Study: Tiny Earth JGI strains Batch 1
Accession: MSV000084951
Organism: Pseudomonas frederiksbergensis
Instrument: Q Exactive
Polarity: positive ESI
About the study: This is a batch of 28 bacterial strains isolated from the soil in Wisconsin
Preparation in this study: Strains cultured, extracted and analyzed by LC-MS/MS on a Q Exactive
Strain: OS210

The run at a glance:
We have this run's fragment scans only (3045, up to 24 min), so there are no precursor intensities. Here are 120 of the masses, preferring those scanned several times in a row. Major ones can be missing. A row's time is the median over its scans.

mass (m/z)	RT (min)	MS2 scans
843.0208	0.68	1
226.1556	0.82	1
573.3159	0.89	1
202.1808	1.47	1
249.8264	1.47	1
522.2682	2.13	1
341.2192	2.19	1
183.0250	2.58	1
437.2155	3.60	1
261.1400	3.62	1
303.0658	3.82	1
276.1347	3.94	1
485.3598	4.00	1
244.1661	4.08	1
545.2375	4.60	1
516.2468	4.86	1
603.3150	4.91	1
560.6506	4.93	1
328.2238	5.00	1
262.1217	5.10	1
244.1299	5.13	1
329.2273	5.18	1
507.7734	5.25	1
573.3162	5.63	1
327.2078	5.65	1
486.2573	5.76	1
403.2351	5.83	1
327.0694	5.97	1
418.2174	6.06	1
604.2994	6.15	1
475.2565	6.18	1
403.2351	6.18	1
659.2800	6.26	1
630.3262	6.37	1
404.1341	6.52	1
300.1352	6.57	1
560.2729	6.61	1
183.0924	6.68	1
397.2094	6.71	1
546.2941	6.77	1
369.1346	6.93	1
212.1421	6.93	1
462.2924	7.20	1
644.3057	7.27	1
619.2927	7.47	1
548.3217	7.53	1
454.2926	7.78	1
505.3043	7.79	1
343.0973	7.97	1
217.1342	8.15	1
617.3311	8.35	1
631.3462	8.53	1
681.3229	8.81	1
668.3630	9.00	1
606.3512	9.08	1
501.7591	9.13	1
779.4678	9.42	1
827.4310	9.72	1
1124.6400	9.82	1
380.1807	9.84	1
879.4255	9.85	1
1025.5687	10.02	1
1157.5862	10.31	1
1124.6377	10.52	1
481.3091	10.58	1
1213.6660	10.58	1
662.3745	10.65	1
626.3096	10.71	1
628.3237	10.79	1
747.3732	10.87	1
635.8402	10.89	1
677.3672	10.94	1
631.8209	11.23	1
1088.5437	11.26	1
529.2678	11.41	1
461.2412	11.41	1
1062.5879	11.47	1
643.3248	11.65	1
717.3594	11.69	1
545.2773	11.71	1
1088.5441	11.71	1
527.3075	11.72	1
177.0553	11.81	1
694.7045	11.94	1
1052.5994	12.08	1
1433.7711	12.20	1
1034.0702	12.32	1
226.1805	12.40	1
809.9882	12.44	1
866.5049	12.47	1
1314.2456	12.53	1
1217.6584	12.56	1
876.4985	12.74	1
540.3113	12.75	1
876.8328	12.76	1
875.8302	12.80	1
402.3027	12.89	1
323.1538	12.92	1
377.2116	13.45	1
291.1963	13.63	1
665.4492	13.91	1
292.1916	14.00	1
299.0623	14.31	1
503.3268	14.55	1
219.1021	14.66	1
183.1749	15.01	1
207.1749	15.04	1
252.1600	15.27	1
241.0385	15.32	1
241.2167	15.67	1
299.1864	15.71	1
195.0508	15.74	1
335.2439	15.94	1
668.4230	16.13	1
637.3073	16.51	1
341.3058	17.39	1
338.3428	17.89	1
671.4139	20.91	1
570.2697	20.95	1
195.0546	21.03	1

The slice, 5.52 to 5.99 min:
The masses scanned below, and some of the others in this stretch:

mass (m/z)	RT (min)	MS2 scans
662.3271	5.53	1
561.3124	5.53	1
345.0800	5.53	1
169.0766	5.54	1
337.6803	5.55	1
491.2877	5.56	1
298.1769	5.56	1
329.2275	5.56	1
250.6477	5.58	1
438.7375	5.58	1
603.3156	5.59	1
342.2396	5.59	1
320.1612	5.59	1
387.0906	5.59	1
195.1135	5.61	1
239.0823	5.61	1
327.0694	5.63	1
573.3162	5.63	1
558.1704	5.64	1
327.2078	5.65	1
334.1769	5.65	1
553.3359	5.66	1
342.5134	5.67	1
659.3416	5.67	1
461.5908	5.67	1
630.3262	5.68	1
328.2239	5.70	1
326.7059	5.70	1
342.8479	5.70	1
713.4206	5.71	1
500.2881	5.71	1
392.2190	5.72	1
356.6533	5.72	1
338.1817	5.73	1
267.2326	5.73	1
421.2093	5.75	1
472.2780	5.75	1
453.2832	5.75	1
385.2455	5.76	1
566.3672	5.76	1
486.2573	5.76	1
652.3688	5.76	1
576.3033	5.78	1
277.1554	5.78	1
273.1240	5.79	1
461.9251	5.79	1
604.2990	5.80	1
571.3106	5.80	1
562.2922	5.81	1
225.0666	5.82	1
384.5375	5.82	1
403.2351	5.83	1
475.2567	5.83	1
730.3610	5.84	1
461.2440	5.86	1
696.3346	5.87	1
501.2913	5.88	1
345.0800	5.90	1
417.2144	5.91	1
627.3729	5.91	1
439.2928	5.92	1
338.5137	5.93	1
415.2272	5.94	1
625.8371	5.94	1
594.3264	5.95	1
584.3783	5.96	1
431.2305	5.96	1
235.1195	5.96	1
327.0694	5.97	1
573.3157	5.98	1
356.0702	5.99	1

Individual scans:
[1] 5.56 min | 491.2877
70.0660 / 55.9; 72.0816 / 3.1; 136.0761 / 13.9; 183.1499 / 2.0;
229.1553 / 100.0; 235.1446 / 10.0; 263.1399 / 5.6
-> Best ion formula, uncertain: C25H39N4O6+.
Peaks: 263.1399 C14H19N2O3+; 235.1446 C13H19N2O2+; 229.1553 C11H21N2O3+; 136.0761 C8H10NO+; 70.0660 C4H8N+

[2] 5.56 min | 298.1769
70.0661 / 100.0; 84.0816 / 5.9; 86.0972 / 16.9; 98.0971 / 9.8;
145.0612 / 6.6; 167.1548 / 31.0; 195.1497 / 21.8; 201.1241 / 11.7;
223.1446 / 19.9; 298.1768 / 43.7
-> Ion C14H24N3O4+, likely [M+H]+ of C14H23N3O4; structure open.
Peaks: 298.1768 precursor; 223.1446 C12H19N2O2+ (loss of C2H5NO2); 201.1241 C9H17N2O3+ (loss of C5H7NO); 195.1497 C11H19N2O+; 167.1548 C10H19N2+; 145.0612 C5H9N2O3+; 98.0971 C6H12N+; 86.0972 C5H12N+; 84.0816 C5H10N+; 70.0661 C4H8N+

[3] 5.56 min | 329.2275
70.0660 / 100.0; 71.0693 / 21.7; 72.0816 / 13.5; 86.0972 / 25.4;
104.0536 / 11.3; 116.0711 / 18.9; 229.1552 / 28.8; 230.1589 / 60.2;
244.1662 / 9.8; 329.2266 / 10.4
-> Best ion formula, uncertain: C16H30N3O4+. The selected precursor is its M+1 isotope peak.

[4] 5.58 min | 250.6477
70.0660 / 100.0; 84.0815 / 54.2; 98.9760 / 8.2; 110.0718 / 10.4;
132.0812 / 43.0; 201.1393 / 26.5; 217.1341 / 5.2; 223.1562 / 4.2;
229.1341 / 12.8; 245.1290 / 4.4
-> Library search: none. No confident formula.

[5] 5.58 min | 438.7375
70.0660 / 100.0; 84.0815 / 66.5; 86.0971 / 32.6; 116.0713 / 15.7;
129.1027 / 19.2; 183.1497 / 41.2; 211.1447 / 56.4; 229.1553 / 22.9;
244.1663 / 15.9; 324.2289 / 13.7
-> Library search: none. No confident formula. By mass alone: 129.1027 C6H13N2O+, 116.0713 C5H10NO2+, 86.0971 C5H12N+, 84.0815 C5H10N+.

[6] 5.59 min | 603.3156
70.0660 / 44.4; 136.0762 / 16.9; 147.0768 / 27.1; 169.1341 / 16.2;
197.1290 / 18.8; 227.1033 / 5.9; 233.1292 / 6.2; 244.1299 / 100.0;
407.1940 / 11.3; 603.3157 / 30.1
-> [M+H]+ of C29H42N6O8; a weak lead is CC(C)C(N)C(=O)N1CCCC1C(=O)NC(Cc1ccc(O)cc1)C(=O)N1CCCC1C(=O)NC(CCC(N)=O)C(=O)O or something close to it. Likely class: Polypeptides.
Peaks: 603.3157 precursor; 407.1940 C19H27N4O6+; 244.1299 C10H18N3O4+; 233.1292 C13H17N2O2+; 227.1033 C10H15N2O4+; 197.1290 C10H17N2O2+; 169.1341 C9H17N2O+; 147.0768 C5H11N2O3+; 136.0762 C8H10NO+; 70.0660 C4H8N+

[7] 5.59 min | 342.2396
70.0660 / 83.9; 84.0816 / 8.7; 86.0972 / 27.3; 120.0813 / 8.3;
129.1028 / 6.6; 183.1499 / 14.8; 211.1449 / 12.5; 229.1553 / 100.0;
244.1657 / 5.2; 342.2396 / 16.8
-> Ion C17H32N3O4+, likely [M+H]+ of C17H31N3O4; structure open. Likely class: Carboxylic acids and derivatives.
Ranked candidates for C17H31N3O4 [M+H]+: diprotin A, CCC(C)C(N)C(=O)N1CCCC1C(=O)NC(C(=O)O)C(C)CC 0.13; Ile-Leu-Pro, CCC(C)C(N)C(=O)NC(CC(C)C)C(=O)N1CCCC1C(=O)O 0.05; Ile-Ile-Pro, CCC(C)C(N)C(=O)NC(C(=O)N1CCCC1C(=O)O)C(C)CC 0.04; other 0.78
Peaks: 342.2396 precursor; 244.1657 C11H22N3O3+ (loss of C6H10O); 229.1553 C11H21N2O3+; 211.1449 C11H19N2O2+; 183.1499 C10H19N2O+; 129.1028 C6H13N2O+; 120.0813 C8H10N+; 86.0972 C5H12N+; 84.0816 C5H10N+; 70.0660 C4H8N+

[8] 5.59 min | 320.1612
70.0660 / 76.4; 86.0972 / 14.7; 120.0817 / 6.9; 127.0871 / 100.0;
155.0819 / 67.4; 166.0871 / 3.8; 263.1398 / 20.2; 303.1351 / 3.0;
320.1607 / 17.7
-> [M+H]+ of C16H21N3O4; a weak lead is Gly-Phe-Pro, NCC(=O)NC(Cc1ccccc1)C(=O)N1CCCC1C(=O)O or something close to it.
Ranked candidates for C16H21N3O4 [M+H]+: Gly-Phe-Pro, NCC(=O)NC(Cc1ccccc1)C(=O)N1CCCC1C(=O)O 0.34; Gly-Pro-Phe, NCC(=O)N1CCCC1C(=O)NC(Cc1ccccc1)C(=O)O 0.15; other 0.51
Peaks: 320.1607 precursor; 263.1398 C14H19N2O3+ (loss of C2H3NO); 155.0819 C7H11N2O2+; 127.0871 C6H11N2O+; 120.0817 C8H10N+; 86.0972 C5H12N+; 70.0660 C4H8N+

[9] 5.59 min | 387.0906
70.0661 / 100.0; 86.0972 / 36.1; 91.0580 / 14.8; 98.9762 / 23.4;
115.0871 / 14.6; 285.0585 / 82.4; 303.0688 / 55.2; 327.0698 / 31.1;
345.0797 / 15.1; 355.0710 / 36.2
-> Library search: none. No confident formula. Losses from the precursor: C2H2O to 345.0797, C2H4O2 to 327.0698. By mass alone: 115.0871 C5H11N2O+, 86.0972 C5H12N+.

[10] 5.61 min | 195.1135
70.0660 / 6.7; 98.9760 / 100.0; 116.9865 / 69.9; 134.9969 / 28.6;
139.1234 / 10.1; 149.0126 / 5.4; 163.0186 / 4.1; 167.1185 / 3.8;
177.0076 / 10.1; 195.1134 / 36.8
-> Best ion formula, uncertain: C10H15N2O2+. Much of the strong signal is not assigned to this ion.

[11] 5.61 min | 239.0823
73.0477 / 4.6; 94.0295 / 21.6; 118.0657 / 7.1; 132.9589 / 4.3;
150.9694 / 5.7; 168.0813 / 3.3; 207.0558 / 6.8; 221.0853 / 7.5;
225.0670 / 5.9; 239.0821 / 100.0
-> Ion C14H11N2O2+, likely [M+H]+ of C14H10N2O2; structure open.
Ranked candidates for C14H10N2O2 [M+H]+: 3-benzylpyrrolo[1,2-a]pyrazine-1,4-dione, O=C1N=C(Cc2ccccc2)C(=O)n2cccc21 0.12; other 0.88
Peaks: 239.0821 precursor; 225.0670 C13H9N2O2+ (loss of CH2); 207.0558 C13H7N2O+ (loss of CH4O); 168.0813 C12H10N+ (loss of C2HNO2); 118.0657 C8H8N+; 94.0295 C5H4NO+

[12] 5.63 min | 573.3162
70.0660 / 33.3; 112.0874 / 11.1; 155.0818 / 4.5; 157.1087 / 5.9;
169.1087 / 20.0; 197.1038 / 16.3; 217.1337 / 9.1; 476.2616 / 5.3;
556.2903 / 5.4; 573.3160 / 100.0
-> [M+H]+ of C27H40N8O6; a weak lead is NC(N)=NCCCC(N)C(=O)NCC(=O)N1CCCC1C(=O)NC(Cc1ccccc1)C(=O)N1CCCC1C(=O)O or something close to it. Likely class: Polypeptides.
Ranked candidates for C27H40N8O6 [M+H]+: NC(N)=NCCCC(N)C(=O)NCC(=O)N1CCCC1C(=O)NC(Cc1ccccc1)C(=O)N1CCCC1C(=O)O 0.12; other 0.88
Peaks: 573.3160 precursor; 556.2903 C27H38N7O6+ (loss of NH3); 217.1337 C13H17N2O+; 197.1038 C8H13N4O2+; 169.1087 C7H13N4O+; 157.1087 C6H13N4O+; 155.0818 C7H11N2O2+; 112.0874 C5H10N3+; 70.0660 C4H8N+

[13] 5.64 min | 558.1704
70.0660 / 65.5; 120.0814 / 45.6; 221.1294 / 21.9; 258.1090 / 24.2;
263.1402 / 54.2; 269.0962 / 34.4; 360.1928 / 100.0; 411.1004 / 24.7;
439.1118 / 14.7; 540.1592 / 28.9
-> Best ion formula, uncertain: C22H32N5O8S2+.
Peaks: 540.1592 C22H30N5O7S2+ (loss of H2O); 439.1118 C18H23N4O5S2+; 263.1402 C14H19N2O3+; 258.1090 C10H16N3O5+; 221.1294 C12H17N2O2+; 120.0814 C8H10N+; 70.0660 C4H8N+

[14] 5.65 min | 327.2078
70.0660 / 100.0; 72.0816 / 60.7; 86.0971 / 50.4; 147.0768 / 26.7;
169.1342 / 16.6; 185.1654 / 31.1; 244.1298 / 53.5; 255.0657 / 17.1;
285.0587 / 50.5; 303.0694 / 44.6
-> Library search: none. No confident formula. By mass alone: 169.1342 C9H17N2O+, 86.0971 C5H12N+.

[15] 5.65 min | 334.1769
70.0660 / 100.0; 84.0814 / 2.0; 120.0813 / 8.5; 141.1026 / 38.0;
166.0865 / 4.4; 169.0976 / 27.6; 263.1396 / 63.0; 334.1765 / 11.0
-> [M+H]+ of C17H23N3O4; probably Ala-Pro-Phe, CC(N)C(=O)N1CCCC1C(=O)NC(Cc1ccccc1)C(=O)O or a near isomer. Likely class: Polypeptides.
Peaks: 334.1765 precursor; 263.1396 C14H19N2O3+ (loss of C3H5NO); 169.0976 C8H13N2O2+; 166.0865 C9H12NO2+; 141.1026 C7H13N2O+; 120.0813 C8H10N+; 70.0660 C4H8N+

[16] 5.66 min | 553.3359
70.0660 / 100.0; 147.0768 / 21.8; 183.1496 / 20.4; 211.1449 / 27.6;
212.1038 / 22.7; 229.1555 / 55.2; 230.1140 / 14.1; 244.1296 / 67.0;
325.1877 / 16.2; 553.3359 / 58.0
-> Ion C26H45N6O7+, likely [M+H]+ of C26H44N6O7; structure open.
Ranked candidates for C26H44N6O7 [M+H]+: CC(C)CC(N)C(=O)N1CCCC1C(=O)NC(C(=O)N1CCCC1C(=O)NC(CCC(N)=O)C(=O)O)C(C)C 0.20; other 0.80
Peaks: 553.3359 precursor; 325.1877 C15H25N4O4+; 244.1296 C10H18N3O4+; 230.1140 C9H16N3O4+; 229.1555 C11H21N2O3+; 212.1038 C9H14N3O3+; 211.1449 C11H19N2O2+; 183.1496 C10H19N2O+; 147.0768 C5H11N2O3+; 70.0660 C4H8N+

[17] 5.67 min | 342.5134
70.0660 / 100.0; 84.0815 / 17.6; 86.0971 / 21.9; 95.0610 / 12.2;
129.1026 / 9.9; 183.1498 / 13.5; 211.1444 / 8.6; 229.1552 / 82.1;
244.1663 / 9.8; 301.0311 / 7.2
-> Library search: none. No confident formula. By mass alone: 129.1026 C6H13N2O+, 95.0610 C5H7N2+, 86.0971 C5H12N+, 84.0815 C5H10N+.

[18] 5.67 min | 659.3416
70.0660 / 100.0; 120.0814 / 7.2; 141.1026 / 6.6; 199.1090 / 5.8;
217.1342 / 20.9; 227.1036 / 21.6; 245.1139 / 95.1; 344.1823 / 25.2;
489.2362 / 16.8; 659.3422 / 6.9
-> [M+H]+ of C32H46N6O9; a weak lead is CC(NC(=O)C(N)C(C)C)C(=O)N1CCCC1C(=O)NC(Cc1ccccc1)C(=O)N1CCCC1C(=O)NC(CCC(=O)O)C(=O)O or something close to it. Likely class: Carboxylic acids and derivatives. A better scan would help confirm this.
Peaks: 659.3422 precursor; 489.2362 C24H33N4O7+; 344.1823 C15H26N3O6+; 245.1139 C10H17N2O5+; 227.1036 C10H15N2O4+; 217.1342 C13H17N2O+; 199.1090 C9H15N2O3+; 141.1026 C7H13N2O+; 120.0814 C8H10N+; 70.0660 C4H8N+

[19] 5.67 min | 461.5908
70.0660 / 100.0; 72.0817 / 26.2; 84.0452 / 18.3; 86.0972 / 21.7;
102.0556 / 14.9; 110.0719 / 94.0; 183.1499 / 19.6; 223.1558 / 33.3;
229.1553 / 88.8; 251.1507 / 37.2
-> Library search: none. No confident formula. By mass alone: 110.0719 C5H8N3+, 102.0556 C4H8NO2+, 86.0972 C5H12N+, 84.0452 C4H6NO+.

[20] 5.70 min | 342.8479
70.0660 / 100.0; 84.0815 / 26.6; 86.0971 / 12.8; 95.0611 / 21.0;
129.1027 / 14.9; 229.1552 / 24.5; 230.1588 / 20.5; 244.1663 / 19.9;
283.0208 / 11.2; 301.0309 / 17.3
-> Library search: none. No confident formula. By mass alone: 129.1027 C6H13N2O+, 95.0611 C5H7N2+, 86.0971 C5H12N+, 84.0815 C5H10N+.

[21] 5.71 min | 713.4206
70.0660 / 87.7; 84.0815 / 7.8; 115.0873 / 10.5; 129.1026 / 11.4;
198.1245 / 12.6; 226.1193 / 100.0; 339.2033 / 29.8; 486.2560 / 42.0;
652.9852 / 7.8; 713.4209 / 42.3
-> Ion C32H57N8O10+, likely [M+H]+ of C32H56N8O10; structure open.
Peaks: 713.4209 precursor; 486.2560 C19H34N8O7+•; 226.1193 C10H16N3O3+; 198.1245 C9H16N3O2+; 129.1026 C6H13N2O+; 115.0873 C5H11N2O+; 84.0815 C5H10N+; 70.0660 C4H8N+

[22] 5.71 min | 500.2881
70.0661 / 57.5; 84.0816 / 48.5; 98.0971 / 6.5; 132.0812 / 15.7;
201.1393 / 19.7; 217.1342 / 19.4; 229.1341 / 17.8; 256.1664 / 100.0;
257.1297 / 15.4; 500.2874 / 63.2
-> Best ion formula, uncertain: C26H38N5O5+.
Peaks: 500.2874 precursor; 257.1297 C15H17N2O2+; 256.1664 C12H22N3O3+; 229.1341 C14H17N2O+; 217.1342 C13H17N2O+; 201.1393 C13H17N2+; 132.0812 C9H10N+; 98.0971 C6H12N+; 84.0816 C5H10N+; 70.0661 C4H8N+

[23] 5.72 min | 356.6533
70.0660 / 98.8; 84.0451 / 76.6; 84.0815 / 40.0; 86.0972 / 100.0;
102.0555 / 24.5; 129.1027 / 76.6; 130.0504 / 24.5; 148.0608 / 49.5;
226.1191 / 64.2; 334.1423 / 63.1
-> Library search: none. No confident formula. By mass alone: 148.0608 C5H10NO4+, 130.0504 C5H8NO3+, 129.1027 C6H13N2O+, 102.0555 C4H8NO2+, 86.0972 C5H12N+, 84.0815 C5H10N+, 84.0451 C4H6NO+.

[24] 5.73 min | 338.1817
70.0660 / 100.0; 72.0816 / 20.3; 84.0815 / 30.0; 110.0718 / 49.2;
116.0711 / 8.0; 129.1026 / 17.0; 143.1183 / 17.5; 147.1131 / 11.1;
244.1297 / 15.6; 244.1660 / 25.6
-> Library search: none. No confident formula. By mass alone: 147.1131 C6H15N2O2+, 143.1183 C7H15N2O+, 129.1026 C6H13N2O+, 116.0711 C5H10NO2+, 110.0718 C5H8N3+, 84.0815 C5H10N+.

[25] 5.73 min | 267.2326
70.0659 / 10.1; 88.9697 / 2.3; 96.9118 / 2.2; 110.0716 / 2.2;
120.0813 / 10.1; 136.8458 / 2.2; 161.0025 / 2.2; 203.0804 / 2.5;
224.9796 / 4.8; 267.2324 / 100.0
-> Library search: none. No confident formula.

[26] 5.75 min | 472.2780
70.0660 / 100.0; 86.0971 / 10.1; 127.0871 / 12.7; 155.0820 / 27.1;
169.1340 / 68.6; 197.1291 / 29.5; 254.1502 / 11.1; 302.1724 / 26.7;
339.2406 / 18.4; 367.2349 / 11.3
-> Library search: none. No confident formula. By mass alone: 169.1340 C9H17N2O+, 155.0820 C7H11N2O2+, 127.0871 C6H11N2O+, 86.0971 C5H12N+.

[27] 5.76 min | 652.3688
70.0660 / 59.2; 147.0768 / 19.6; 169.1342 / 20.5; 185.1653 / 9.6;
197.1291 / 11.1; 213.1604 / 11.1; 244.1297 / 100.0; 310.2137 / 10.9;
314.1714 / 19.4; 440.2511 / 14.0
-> Ion C30H50N7O9+, likely [M+H]+ of C30H49N7O9; structure open.
Peaks: 440.2511 C20H34N5O6+; 314.1714 C14H24N3O5+; 310.2137 C16H28N3O3+; 244.1297 C10H18N3O4+; 213.1604 C11H21N2O2+; 197.1291 C10H17N2O2+; 185.1653 C10H21N2O+; 169.1342 C9H17N2O+; 147.0768 C5H11N2O3+; 70.0660 C4H8N+

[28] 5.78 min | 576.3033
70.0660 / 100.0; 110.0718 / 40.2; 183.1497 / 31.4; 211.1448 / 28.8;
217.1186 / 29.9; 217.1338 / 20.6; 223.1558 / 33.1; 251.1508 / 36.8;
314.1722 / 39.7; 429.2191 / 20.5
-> Ion C28H42N5O8+, likely [M+H]+ of C28H41N5O8; structure open.
Peaks: 429.2191 C27H29N2O3+; 314.1722 C14H24N3O5+; 223.1558 C11H19N4O+; 217.1338 C13H17N2O+; 217.1186 C9H17N2O4+; 211.1448 C11H19N2O2+; 183.1497 C10H19N2O+; 110.0718 C5H8N3+; 70.0660 C4H8N+

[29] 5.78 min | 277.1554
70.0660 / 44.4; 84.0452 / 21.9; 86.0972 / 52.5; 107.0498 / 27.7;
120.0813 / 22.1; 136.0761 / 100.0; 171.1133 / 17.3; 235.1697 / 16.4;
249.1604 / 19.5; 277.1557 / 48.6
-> [M+H]+ of C15H20N2O3; a weak lead is Cyclo(Tyr-Leu), CC(C)CC1NC(=O)C(Cc2ccc(O)cc2)NC1=O or something close to it. Likely class: Carboxylic acids and derivatives.
Ranked candidates for C15H20N2O3 [M+H]+: Cyclo(Tyr-Leu), CC(C)CC1NC(=O)C(Cc2ccc(O)cc2)NC1=O 0.20; CCC(C)C1NC(=O)C(Cc2ccc(O)cc2)NC1=O 0.13; other 0.67
Peaks: 277.1557 precursor; 249.1604 C14H21N2O2+ (loss of CO); 171.1133 C8H15N2O2+; 136.0761 C8H10NO+; 120.0813 C8H10N+; 107.0498 C7H7O+; 86.0972 C5H12N+; 84.0452 C4H6NO+; 70.0660 C4H8N+

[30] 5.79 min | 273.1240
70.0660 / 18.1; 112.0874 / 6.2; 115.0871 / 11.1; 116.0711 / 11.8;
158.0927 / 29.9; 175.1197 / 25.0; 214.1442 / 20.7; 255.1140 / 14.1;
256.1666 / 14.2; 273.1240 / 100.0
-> Ion C15H17N2O3+, likely [M+H]+ of C15H16N2O3; structure open.

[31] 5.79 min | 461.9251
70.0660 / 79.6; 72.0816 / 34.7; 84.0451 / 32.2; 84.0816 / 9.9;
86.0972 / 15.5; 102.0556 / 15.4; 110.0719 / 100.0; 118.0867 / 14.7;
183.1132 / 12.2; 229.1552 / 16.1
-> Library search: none. No confident formula. By mass alone: 118.0867 C5H12NO2+, 110.0719 C5H8N3+, 102.0556 C4H8NO2+, 86.0972 C5H12N+, 84.0451 C4H6NO+.

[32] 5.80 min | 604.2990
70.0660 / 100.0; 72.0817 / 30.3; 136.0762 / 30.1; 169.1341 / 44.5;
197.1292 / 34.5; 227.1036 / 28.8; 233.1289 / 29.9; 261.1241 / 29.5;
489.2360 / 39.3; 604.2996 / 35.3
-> [M+H]+ of C29H41N5O9; probably beta-casochemotide-1, CC(C)C(NC(=O)C1CCCN1C(=O)C(N)Cc1ccc(O)cc1)C(=O)NC(CCC(=O)O)C(=O)N1CCCC1C(=O)O or a near isomer. Likely class: Polypeptides.
Peaks: 604.2996 precursor; 489.2360 C24H33N4O7+; 261.1241 C14H17N2O3+; 233.1289 C13H17N2O2+; 227.1036 C10H15N2O4+; 197.1292 C10H17N2O2+; 169.1341 C9H17N2O+; 136.0762 C8H10NO+; 72.0817 C4H10N+; 70.0660 C4H8N+

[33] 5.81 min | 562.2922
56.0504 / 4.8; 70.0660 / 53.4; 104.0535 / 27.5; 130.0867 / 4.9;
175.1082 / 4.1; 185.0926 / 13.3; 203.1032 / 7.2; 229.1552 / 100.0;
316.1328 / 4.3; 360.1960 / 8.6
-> Ion C24H44N5O8S+, likely [M+H]+ of C24H43N5O8S; structure open.
Ranked candidates for C24H43N5O8S [M+H]+: CSCCC(NC(=O)C(NC(=O)C(N)C(C)O)C(C)O)C(=O)N1CCCC1C(=O)NC(CC(C)C)C(=O)O (in silico) 0.07; CCC(C)C(NC(=O)C1CCCN1C(=O)C(CCSC)NC(=O)C(NC(=O)C(N)C(C)O)C(C)O)C(=O)O (in silico) 0.05; other 0.88
Peaks: 360.1960 C16H30N3O4S+; 316.1328 C13H22N3O4S+; 229.1552 C11H21N2O3+; 203.1032 C8H15N2O4+; 185.0926 C8H13N2O3+; 175.1082 C7H15N2O3+; 130.0867 C6H12NO2+; 104.0535 C4H10NS+; 70.0660 C4H8N+; 56.0504 C3H6N+

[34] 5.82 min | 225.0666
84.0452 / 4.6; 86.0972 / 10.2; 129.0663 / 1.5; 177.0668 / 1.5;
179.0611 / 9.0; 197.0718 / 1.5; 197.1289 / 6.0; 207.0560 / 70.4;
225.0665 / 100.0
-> C13H8N2O2, seen as [M+H]+; assigned to phenazine-1-carboxylic acid, O=C(O)c1cccc2nc3ccccc3nc12. Likely class: Diazanaphthalenes.
Ranked candidates for C13H8N2O2 [M+H]+: phenazine-1-carboxylic acid, O=C(O)c1cccc2nc3ccccc3nc12 0.96; other 0.04
Peaks: 225.0665 precursor; 207.0560 C13H7N2O+ (loss of H2O); 179.0611 C12H7N2+ (loss of CH2O2)

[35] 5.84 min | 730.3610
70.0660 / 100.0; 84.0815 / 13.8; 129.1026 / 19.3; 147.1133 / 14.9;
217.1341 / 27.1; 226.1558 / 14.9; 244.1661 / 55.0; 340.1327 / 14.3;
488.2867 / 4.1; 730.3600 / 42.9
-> Ion C35H52N7O8S+, likely [M+H]+ of C35H51N7O8S; structure open. Likely class: Carboxylic acids and derivatives.
Peaks: 730.3600 precursor; 244.1661 C11H22N3O3+; 226.1558 C11H20N3O2+; 217.1341 C13H17N2O+; 147.1133 C6H15N2O2+; 129.1026 C6H13N2O+; 84.0815 C5H10N+; 70.0660 C4H8N+

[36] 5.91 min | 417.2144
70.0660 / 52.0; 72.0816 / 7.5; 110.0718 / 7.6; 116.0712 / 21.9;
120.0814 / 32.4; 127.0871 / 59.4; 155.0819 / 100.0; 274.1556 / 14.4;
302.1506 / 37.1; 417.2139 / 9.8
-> Ion C21H29N4O5+, likely [M+H]+ of C21H28N4O5; structure open. Likely class: Polypeptides.
Ranked candidates for C21H28N4O5 [M+H]+: NCC(=O)N1CCCC1C(=O)NC(Cc1ccccc1)C(=O)N1CCCC1C(=O)O (in silico) 0.21; other 0.79
Peaks: 417.2139 precursor; 302.1506 C16H20N3O3+; 274.1556 C15H20N3O2+; 155.0819 C7H11N2O2+; 127.0871 C6H11N2O+; 120.0814 C8H10N+; 116.0712 C5H10NO2+; 110.0718 C5H8N3+; 72.0816 C4H10N+; 70.0660 C4H8N+

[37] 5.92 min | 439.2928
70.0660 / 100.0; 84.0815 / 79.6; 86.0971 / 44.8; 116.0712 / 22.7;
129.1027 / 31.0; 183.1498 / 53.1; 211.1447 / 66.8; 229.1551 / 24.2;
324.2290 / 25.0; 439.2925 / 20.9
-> Ion C22H39N4O5+, likely [M+H]+ of C22H38N4O5; structure open. Likely class: Polypeptides.
Peaks: 439.2925 precursor; 324.2290 C17H30N3O3+; 229.1551 C11H21N2O3+; 211.1447 C11H19N2O2+; 183.1498 C10H19N2O+; 129.1027 C6H13N2O+; 116.0712 C5H10NO2+; 86.0971 C5H12N+; 84.0815 C5H10N+; 70.0660 C4H8N+

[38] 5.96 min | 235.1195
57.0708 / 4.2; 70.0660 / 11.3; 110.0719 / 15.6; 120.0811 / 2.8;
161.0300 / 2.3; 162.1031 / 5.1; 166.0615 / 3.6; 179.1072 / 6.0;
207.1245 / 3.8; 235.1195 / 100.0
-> Cyclo(his-pro), O=C1C(Cc2cnc[nH]2)N=C(O)C2CCCN12 or a close isomer (C11H14N4O2, [M+H]+). Likely class: Carboxylic acids and derivatives.
Ranked candidates for C11H14N4O2 [M+H]+: Cyclo(his-pro), O=C1C(Cc2cnc[nH]2)N=C(O)C2CCCN12 0.39; C=CCC1NC(=O)C(Cc2cnc[nH]2)NC1=O (in silico) 0.04; other 0.57
Peaks: 235.1195 precursor; 207.1245 C10H15N4O+ (loss of CO); 166.0615 C7H8N3O2+ (loss of C4H7N); 162.1031 C9H12N3+ (loss of C2H3NO2); 120.0811 C8H10N+; 110.0719 C5H8N3+; 70.0660 C4H8N+; 57.0708 C4H9+

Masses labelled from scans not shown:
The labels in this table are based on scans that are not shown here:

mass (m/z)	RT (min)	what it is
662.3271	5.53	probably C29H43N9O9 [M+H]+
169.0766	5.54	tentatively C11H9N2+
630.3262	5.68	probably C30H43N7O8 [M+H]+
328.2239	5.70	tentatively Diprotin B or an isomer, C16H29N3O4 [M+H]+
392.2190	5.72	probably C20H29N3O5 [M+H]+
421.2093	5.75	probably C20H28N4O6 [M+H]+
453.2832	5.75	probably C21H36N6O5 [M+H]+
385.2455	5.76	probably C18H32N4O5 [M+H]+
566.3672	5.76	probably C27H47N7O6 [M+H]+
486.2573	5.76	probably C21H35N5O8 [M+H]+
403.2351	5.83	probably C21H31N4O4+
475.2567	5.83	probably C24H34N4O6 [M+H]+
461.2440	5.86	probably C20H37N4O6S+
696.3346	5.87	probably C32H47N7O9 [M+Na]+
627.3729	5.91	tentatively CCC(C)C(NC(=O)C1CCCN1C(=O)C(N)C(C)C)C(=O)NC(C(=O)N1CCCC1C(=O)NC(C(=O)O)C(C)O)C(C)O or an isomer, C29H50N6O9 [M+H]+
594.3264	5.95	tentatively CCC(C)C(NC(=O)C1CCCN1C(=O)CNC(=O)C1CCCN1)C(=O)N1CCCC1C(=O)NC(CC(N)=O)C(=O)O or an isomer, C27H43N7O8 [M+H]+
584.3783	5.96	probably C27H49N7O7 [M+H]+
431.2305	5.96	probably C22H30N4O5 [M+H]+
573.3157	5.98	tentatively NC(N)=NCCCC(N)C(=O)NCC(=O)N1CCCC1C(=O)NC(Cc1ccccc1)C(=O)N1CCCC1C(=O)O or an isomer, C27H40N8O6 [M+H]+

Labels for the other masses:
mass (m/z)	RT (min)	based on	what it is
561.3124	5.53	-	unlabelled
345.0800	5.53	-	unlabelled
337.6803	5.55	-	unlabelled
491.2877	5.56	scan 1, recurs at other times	tentatively C25H39N4O6+ (perhaps background, or a peak's tail)
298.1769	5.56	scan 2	probably C14H23N3O4 [M+H]+
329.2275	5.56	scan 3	perhaps an isotope peak of C16H30N3O4+
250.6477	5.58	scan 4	unlabelled
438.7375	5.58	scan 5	unlabelled
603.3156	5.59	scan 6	tentatively CC(C)C(N)C(=O)N1CCCC1C(=O)NC(Cc1ccc(O)cc1)C(=O)N1CCCC1C(=O)NC(CCC(N)=O)C(=O)O or an isomer, C29H42N6O8 [M+H]+
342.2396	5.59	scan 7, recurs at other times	probably C17H31N3O4 [M+H]+ (perhaps background, or a peak's tail)
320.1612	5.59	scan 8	tentatively Gly-Phe-Pro or an isomer, C16H21N3O4 [M+H]+
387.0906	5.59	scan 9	unlabelled
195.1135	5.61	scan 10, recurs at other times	tentatively C10H15N2O2+ (the spectrum may be mixed) (perhaps background, or a peak's tail)
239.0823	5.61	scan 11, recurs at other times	probably C14H10N2O2 [M+H]+ (perhaps background, or a peak's tail)
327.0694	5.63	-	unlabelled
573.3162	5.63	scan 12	tentatively NC(N)=NCCCC(N)C(=O)NCC(=O)N1CCCC1C(=O)NC(Cc1ccccc1)C(=O)N1CCCC1C(=O)O or an isomer, C27H40N8O6 [M+H]+
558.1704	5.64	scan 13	tentatively C22H32N5O8S2+
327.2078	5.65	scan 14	unlabelled
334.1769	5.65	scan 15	likely Ala-Pro-Phe or an isomer, C17H23N3O4 [M+H]+
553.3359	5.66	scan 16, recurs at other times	probably C26H44N6O7 [M+H]+ (perhaps background, or a peak's tail)
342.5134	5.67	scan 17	unlabelled
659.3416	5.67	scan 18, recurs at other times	tentatively CC(NC(=O)C(N)C(C)C)C(=O)N1CCCC1C(=O)NC(Cc1ccccc1)C(=O)N1CCCC1C(=O)NC(CCC(=O)O)C(=O)O or an isomer, C32H46N6O9 [M+H]+ (perhaps background, or a peak's tail)
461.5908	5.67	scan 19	unlabelled
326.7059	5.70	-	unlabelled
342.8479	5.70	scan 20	unlabelled
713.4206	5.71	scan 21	probably C32H56N8O10 [M+H]+
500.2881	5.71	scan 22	tentatively C26H38N5O5+
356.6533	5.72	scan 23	unlabelled
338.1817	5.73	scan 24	unlabelled
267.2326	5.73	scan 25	unlabelled
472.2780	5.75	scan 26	unlabelled
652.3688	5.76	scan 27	probably C30H49N7O9 [M+H]+
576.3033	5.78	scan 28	probably C28H41N5O8 [M+H]+
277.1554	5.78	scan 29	tentatively Cyclo(Tyr-Leu) or an isomer, C15H20N2O3 [M+H]+
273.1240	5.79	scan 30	probably C15H16N2O3 [M+H]+
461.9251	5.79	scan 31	unlabelled
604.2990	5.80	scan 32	likely beta-casochemotide-1 or an isomer, C29H41N5O9 [M+H]+
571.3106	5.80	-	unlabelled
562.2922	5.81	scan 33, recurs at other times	probably C24H43N5O8S [M+H]+ (perhaps background, or a peak's tail)
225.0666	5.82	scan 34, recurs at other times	phenazine-1-carboxylic acid, C13H8N2O2 [M+H]+ (perhaps background, or a peak's tail)
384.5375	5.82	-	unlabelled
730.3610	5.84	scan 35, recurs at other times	probably C35H51N7O8S [M+H]+ (perhaps background, or a peak's tail)
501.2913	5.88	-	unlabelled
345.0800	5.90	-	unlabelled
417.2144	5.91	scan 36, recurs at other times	probably C21H28N4O5 [M+H]+ (perhaps background, or a peak's tail)
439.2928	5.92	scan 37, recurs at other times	probably C22H38N4O5 [M+H]+ (perhaps background, or a peak's tail)
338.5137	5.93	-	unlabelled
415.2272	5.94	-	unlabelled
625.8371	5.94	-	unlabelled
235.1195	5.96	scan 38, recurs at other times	Cyclo(his-pro) or an isomer, C11H14N4O2 [M+H]+ (perhaps background, or a peak's tail)
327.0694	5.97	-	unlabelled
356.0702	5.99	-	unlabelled